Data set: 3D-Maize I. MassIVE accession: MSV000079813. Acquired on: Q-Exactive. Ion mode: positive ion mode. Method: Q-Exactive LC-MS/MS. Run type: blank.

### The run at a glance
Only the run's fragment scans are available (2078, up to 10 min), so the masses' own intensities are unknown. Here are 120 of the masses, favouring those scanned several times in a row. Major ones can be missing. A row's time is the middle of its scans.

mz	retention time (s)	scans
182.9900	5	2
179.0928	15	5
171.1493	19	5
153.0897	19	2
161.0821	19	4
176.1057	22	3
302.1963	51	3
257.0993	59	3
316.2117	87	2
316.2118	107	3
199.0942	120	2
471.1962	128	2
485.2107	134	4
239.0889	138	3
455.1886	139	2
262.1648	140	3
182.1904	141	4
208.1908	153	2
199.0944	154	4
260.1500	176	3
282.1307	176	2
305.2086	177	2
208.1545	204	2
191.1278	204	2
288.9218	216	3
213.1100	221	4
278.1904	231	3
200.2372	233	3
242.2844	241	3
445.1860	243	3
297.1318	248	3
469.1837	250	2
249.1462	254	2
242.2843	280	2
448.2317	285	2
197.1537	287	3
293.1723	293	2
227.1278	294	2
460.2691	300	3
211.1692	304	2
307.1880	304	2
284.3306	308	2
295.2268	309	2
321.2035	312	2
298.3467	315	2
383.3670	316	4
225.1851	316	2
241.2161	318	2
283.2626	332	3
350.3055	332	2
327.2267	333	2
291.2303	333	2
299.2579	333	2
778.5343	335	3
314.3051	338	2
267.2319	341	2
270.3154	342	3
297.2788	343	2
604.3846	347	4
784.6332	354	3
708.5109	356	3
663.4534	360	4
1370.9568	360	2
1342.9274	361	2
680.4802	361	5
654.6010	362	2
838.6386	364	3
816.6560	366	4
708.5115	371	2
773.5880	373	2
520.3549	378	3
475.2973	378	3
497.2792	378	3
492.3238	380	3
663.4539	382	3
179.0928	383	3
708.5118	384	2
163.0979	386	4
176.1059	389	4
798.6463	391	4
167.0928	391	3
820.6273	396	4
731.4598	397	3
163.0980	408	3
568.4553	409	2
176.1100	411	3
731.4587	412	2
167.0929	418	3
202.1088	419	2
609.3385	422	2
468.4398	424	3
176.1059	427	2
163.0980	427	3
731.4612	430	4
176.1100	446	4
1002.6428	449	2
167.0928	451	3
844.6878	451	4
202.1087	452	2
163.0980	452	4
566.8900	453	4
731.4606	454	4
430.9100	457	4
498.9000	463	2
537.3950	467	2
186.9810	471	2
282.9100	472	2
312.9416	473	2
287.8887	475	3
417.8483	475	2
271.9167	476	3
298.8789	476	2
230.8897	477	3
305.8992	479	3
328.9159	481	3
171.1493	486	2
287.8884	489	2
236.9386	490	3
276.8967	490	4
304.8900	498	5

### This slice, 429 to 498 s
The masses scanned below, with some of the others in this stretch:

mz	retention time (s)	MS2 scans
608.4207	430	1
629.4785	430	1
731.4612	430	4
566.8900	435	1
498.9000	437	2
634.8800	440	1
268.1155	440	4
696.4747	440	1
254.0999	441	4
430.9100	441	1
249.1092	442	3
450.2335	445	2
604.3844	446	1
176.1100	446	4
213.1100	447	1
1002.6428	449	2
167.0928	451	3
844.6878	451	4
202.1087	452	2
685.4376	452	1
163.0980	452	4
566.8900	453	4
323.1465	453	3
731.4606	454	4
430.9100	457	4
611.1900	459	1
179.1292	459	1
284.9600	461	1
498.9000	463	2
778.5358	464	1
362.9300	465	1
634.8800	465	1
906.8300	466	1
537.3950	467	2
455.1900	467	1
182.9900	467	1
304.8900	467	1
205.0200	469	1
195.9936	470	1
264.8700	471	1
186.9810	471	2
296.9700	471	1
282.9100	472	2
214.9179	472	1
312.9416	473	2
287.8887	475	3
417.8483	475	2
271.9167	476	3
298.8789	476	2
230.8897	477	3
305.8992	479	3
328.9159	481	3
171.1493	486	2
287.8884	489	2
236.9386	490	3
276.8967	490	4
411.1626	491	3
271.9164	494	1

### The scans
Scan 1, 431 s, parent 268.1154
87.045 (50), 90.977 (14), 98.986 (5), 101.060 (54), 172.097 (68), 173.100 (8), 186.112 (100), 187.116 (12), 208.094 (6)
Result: Likely formula C11H19NO5 ([M+Na]+, ion C11H19NNaO5+). Class: Carboxylic acids and derivatives. Another ion of the same compound would help confirm this.
Fragment ions:
  208.094 C9H15NNaO3+ loss of C2H4O2
  186.112 C9H16NO3+ loss of C2H3NaO2
  172.097 C8H14NO3+ loss of C3H5NaO2
  101.060 C5H9O2+
  87.045 C4H7O2+

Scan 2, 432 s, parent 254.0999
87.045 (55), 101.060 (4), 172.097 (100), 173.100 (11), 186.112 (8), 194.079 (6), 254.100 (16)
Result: Tentatively 2-[acetyl(2-acetyloxyethyl)amino]ethyl acetate, CC(=O)OCCN(CCOC(C)=O)C(C)=O (C10H17NO5, [M+Na]+). Class: Carboxylic acids and derivatives.
Chance of each structure for C10H17NO5 [M+Na]+:
  2-[acetyl(2-acetyloxyethyl)amino]ethyl acetate, CC(=O)OCCN(CCOC(C)=O)C(C)=O, p=65%
  other, p=35%
Fragment ions:
  254.100 precursor
  194.079 C8H13NNaO3+ loss of C2H4O2
  186.112 C9H16NO3+ loss of CHNaO2
  172.097 C8H14NO3+ loss of C2H3NaO2
  101.060 C5H9O2+
  87.045 C4H7O2+

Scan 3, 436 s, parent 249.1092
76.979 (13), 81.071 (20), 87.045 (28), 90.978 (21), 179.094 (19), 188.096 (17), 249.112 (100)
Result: Best ion formula, uncertain: C12H18NaO4+.

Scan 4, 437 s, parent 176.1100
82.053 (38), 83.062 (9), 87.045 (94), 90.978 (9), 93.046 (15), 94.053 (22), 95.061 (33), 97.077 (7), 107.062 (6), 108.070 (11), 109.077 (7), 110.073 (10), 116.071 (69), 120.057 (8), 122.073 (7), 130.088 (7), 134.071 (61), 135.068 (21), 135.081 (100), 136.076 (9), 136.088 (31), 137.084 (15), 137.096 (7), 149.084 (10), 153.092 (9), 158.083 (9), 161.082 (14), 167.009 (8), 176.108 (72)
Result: No formula scored well. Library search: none.

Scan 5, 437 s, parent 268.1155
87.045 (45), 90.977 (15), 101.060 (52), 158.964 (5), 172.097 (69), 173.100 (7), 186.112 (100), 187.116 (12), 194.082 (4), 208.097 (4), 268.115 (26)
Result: Likely formula C11H19NO5 ([M+Na]+, ion C11H19NNaO5+). Class: Carboxylic acids and derivatives. Another ion of the same compound would help confirm this.
Fragment ions:
  268.115 precursor
  208.097 C11H14NO3+
  194.082 C10H12NO3+
  186.112 C9H16NO3+ loss of C2H3NaO2
  172.097 C8H14NO3+ loss of C3H5NaO2
  101.060 C5H9O2+
  87.045 C4H7O2+

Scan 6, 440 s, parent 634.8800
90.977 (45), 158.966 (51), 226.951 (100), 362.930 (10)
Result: Reads as salt cluster ion.

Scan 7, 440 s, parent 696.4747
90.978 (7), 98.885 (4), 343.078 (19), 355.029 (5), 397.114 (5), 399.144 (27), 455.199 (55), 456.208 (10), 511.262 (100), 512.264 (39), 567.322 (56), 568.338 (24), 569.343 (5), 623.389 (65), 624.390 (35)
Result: Best ion formula, uncertain: C42H67NO5P+. Another ion of the same compound would help confirm this.
Fragment ions:
  623.389 C38H56O5P+ loss of C4H11N
  567.322 C34H48O5P+
  511.262 C30H40O5P+
  455.199 C26H32O5P+

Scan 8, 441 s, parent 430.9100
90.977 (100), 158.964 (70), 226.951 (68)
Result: Reads as salt cluster ion.

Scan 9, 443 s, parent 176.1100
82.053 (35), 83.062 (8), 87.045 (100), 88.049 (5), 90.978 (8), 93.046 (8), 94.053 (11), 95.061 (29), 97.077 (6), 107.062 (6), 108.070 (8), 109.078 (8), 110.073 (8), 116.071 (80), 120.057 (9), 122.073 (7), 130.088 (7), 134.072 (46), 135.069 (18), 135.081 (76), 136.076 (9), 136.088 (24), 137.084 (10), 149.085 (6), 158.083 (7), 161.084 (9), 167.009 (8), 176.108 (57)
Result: No formula scored well. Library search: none.

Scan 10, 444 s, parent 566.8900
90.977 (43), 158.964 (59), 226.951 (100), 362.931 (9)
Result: Reads as salt cluster ion.

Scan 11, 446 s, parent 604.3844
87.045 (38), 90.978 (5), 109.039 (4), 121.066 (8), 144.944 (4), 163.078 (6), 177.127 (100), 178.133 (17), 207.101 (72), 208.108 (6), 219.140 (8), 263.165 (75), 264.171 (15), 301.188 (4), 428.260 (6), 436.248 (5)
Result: Likely Cc1cc(CCC(=O)OCCOCCOCCOC(=O)CCc2cc(C)c(O)c(C(C)(C)C)c2)cc(C(C)(C)C)c1O (C34H50O8, [M+NH4]+). Class: Benzene and substituted derivatives.
Chance of each structure for C34H50O8 [M+NH4]+:
  Cc1cc(CCC(=O)OCCOCCOCCOC(=O)CCc2cc(C)c(O)c(C(C)(C)C)c2)cc(C(C)(C)C)c1O, p=85%
  other, p=15%
Fragment ions:
  264.171 C16H24O3+•
  263.165 C16H23O3+
  207.101 C12H15O3+
  177.127 C12H17O+

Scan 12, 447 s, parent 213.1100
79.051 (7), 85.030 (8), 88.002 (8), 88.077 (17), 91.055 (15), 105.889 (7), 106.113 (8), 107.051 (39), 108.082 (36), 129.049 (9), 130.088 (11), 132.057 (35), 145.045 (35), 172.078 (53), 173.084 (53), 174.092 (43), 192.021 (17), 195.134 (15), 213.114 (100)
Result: No formula scored well. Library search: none.

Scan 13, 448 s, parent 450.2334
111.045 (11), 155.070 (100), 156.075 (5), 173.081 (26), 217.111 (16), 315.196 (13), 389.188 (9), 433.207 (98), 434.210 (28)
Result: Likely 1,4,7,14,17,20-hexaoxacyclohexacosane-8,13,21,26-tetrone, O=C1CCCCC(=O)OCCOCCOC(=O)CCCCC(=O)OCCOCCO1 (C20H32O10, [M+NH4]+). Class: Carboxylic acids and derivatives.
Chance of each structure for C20H32O10 [M+NH4]+:
  1,4,7,14,17,20-hexaoxacyclohexacosane-8,13,21,26-tetrone, O=C1CCCCC(=O)OCCOCCOC(=O)CCCCC(=O)OCCOCCO1, p=73%
  other, p=27%
Fragment ions:
  433.207 C20H33O10+ loss of NH3
  217.111 C13H15NO2+•
  173.081 C8H13O4+
  155.070 C8H11O3+
  111.045 C6H7O2+

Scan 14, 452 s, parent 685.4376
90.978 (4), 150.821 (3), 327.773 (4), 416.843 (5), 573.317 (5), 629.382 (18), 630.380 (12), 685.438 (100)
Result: Composition C42H63NaO4P+; not identified further. Another ion of the same compound would help confirm this.

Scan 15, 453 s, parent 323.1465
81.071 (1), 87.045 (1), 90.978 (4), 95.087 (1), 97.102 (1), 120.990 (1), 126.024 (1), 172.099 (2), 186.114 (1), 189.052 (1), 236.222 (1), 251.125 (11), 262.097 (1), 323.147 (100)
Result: Likely formula C15H24O6 ([M+Na]+, ion C15H24NaO6+).
Chance of each structure for C15H24O6 [M+Na]+:
  2-[2-(2-prop-2-enoyloxypropoxy)propoxy]propyl prop-2-enoate, C=CC(=O)OCC(C)OCC(C)OCC(C)OC(=O)C=C, p=17%
  3-[3-(3-prop-2-enoyloxypropoxy)propoxy]propyl prop-2-enoate, C=CC(=O)OCCCOCCCOCCCOC(=O)C=C, p=5%
  C=CC(=O)OCCOC(=O)CCCCCCCCC(=O)O (in silico), p=5%
  8-oxo-8-(4-prop-2-enoyloxybutoxy)octanoic acid, C=CC(=O)OCCCCOC(=O)CCCCCCC(=O)O, p=4%
  C=CC(=O)OC(C)COCC(C)OCC(C)OC(=O)C=C, p=4%
  other, p=65%
Fragment ions:
  323.147 precursor
  251.125 C12H20NaO4+ loss of C3H4O2
  189.052 C9H10NaO3+
  120.990 C4H2NaO3+
  97.102 C7H13+
  95.087 C7H11+
  87.045 C4H7O2+
  81.071 C6H9+

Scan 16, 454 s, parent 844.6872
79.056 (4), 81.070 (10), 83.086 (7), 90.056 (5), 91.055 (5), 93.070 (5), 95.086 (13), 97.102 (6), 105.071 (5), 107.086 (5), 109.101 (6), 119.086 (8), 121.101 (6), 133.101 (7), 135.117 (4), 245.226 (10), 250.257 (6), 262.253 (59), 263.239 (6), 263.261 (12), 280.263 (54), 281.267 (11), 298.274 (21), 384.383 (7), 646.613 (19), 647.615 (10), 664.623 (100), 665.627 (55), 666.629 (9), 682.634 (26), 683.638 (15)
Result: A weak lead: HexCer 42:1;O4, C48H93NO10, [M+H]+.
Fragment ions:
  683.638 C46H83O3+
  682.634 C42H84NO5+
  665.627 C46H81O2+
  664.623 C42H82NO4+
  647.615 C46H79O+
  646.613 C42H80NO3+
  384.383 C24H50NO2+
  298.274 C18H36NO2+
  280.263 C18H34NO+
  263.239 C18H31O+
  262.253 C18H32N+
  245.226 C18H29+
  135.117 C10H15+
  133.101 C10H13+
  121.101 C9H13+
  119.086 C9H11+
  109.101 C8H13+
  107.086 C8H11+
  97.102 C7H13+
  95.086 C7H11+
  93.070 C7H9+
  91.055 C7H7+
  90.056 C3H8NO2+
  83.086 C6H11+
  81.070 C6H9+

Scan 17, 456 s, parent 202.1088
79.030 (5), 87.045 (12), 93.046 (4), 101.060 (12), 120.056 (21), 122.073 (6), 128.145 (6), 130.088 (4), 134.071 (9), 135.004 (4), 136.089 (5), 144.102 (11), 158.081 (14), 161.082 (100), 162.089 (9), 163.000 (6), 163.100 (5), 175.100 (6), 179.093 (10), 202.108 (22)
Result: Composition C10H12N5+; not identified further. This scan alone may not settle the call.
Fragment ions:
  202.108 precursor
  161.082 C8H9N4+ loss of C2H3N
  134.071 C7H8N3+ loss of C3H4N2
  120.056 C6H6N3+ loss of C4H6N2

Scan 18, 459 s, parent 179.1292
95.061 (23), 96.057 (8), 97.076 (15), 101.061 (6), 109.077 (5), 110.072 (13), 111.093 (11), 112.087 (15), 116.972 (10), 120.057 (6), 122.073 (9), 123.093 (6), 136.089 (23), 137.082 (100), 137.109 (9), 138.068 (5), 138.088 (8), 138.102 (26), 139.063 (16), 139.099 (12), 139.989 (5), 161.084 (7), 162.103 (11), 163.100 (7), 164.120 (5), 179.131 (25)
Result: Composition C9H15N4+; not identified further.
Fragment ions:
  179.131 precursor
  162.103 C9H12N3+ loss of NH3
  138.102 C7H12N3+ loss of C2H3N
  137.082 C6H9N4+ loss of C3H6
  123.093 C7H11N2+ loss of C2H4N2
  120.057 C6H6N3+ loss of C3H9N
  112.087 C5H10N3+ loss of C4H5N
  111.093 C6H11N2+ loss of C3H4N2
  110.072 C5H8N3+ loss of C4H7N
  109.077 C6H9N2+ loss of C3H6N2
  97.076 C5H9N2+ loss of C4H6N2
  95.061 C5H7N2+ loss of C4H8N2

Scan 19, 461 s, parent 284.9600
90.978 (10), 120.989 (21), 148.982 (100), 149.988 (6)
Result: Reads as inorganic or metal-containing ion.

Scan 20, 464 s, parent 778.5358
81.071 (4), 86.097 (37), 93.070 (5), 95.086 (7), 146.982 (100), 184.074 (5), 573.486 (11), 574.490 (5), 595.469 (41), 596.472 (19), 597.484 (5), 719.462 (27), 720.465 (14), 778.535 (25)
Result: Likely formula C42H78NO8P ([M+Na]+, ion C42H78NNaO8P+). Class: Glycerophospholipids.
Fragment ions:
  778.535 precursor
  719.462 C39H69NaO8P+ loss of C3H9N
  146.982 C2H5NaO4P+
  95.086 C7H11+
  93.070 C7H9+
  86.097 C5H12N+

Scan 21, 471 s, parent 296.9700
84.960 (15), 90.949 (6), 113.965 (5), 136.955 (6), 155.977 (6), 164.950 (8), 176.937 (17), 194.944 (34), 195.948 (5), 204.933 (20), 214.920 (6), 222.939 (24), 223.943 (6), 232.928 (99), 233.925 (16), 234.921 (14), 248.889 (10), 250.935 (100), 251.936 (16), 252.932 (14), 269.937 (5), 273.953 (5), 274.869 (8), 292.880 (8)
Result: Reads as inorganic or metal-containing ion.

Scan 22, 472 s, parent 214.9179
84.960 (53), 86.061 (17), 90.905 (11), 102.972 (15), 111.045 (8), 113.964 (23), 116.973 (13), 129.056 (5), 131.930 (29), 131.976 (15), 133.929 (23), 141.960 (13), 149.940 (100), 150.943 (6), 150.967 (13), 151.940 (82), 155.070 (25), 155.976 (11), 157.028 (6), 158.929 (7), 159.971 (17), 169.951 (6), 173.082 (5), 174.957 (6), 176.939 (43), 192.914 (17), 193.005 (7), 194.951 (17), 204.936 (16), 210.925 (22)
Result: Reads as inorganic or metal-containing ion.

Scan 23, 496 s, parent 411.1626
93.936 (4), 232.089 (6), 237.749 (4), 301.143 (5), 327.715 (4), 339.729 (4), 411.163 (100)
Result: Best ion formula, uncertain: C22H21F2N4O2+.

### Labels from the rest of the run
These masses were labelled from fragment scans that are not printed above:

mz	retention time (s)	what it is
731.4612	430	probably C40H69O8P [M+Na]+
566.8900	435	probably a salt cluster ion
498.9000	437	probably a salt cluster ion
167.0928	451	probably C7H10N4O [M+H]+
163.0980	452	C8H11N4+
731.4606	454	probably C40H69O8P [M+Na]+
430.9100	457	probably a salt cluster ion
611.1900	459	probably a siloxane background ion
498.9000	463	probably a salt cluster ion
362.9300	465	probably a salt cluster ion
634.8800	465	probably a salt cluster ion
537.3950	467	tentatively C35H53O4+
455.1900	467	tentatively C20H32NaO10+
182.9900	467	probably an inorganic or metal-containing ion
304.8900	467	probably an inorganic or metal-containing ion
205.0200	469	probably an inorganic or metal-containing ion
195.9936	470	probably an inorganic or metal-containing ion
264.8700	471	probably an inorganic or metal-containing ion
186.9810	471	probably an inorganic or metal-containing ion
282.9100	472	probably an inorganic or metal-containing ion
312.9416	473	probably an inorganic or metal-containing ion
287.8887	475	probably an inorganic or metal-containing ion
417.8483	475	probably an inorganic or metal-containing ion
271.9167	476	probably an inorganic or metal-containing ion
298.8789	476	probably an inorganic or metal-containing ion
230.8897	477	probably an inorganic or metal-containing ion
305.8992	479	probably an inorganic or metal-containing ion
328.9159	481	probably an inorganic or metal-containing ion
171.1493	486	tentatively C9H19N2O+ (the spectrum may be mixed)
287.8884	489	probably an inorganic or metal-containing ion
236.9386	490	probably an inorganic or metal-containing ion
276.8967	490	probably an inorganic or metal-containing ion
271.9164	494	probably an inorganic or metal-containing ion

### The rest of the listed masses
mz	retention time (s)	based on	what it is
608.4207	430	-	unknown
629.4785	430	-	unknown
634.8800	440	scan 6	probably a salt cluster ion
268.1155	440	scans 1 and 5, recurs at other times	probably C11H19NO5 [M+Na]+ (perhaps background, or a peak's tail)
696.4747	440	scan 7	tentatively C42H67NO5P+
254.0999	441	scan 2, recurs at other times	tentatively 2-[acetyl(2-acetyloxyethyl)amino]ethyl acetate, C10H17NO5 [M+Na]+, usually a lab contaminant (perhaps background, or a peak's tail)
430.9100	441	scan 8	probably a salt cluster ion
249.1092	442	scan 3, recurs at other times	tentatively C12H18NaO4+ (perhaps background, or a peak's tail)
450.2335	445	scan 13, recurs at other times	likely 1,4,7,14,17,20-hexaoxacyclohexacosane-8,13,21,26-tetrone, C20H32O10 [M+NH4]+, usually a lab contaminant (perhaps background, or a peak's tail)
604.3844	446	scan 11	likely Cc1cc(CCC(=O)OCCOCCOCCOC(=O)CCc2cc(C)c(O)c(C(C)(C)C)c2)cc(C(C)(C)C)c1O, C34H50O8 [M+NH4]+, usually a lab contaminant
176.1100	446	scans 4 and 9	unknown
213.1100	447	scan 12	unknown
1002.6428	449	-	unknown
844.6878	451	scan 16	tentatively HexCer 42:1;O4, C48H93NO10 [M+H]+
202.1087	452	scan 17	probably C10H12N5+
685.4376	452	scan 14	probably C42H63NaO4P+
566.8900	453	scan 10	probably a salt cluster ion
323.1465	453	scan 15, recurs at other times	probably C15H24O6 [M+Na]+ (perhaps background, or a peak's tail)
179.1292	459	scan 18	C9H15N4+
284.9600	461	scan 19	probably an inorganic or metal-containing ion
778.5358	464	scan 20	probably C42H78NO8P [M+Na]+
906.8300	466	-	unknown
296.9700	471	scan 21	probably an inorganic or metal-containing ion
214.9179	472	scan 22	probably an inorganic or metal-containing ion
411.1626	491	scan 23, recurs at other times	tentatively C22H21F2N4O2+ (perhaps background, or a peak's tail)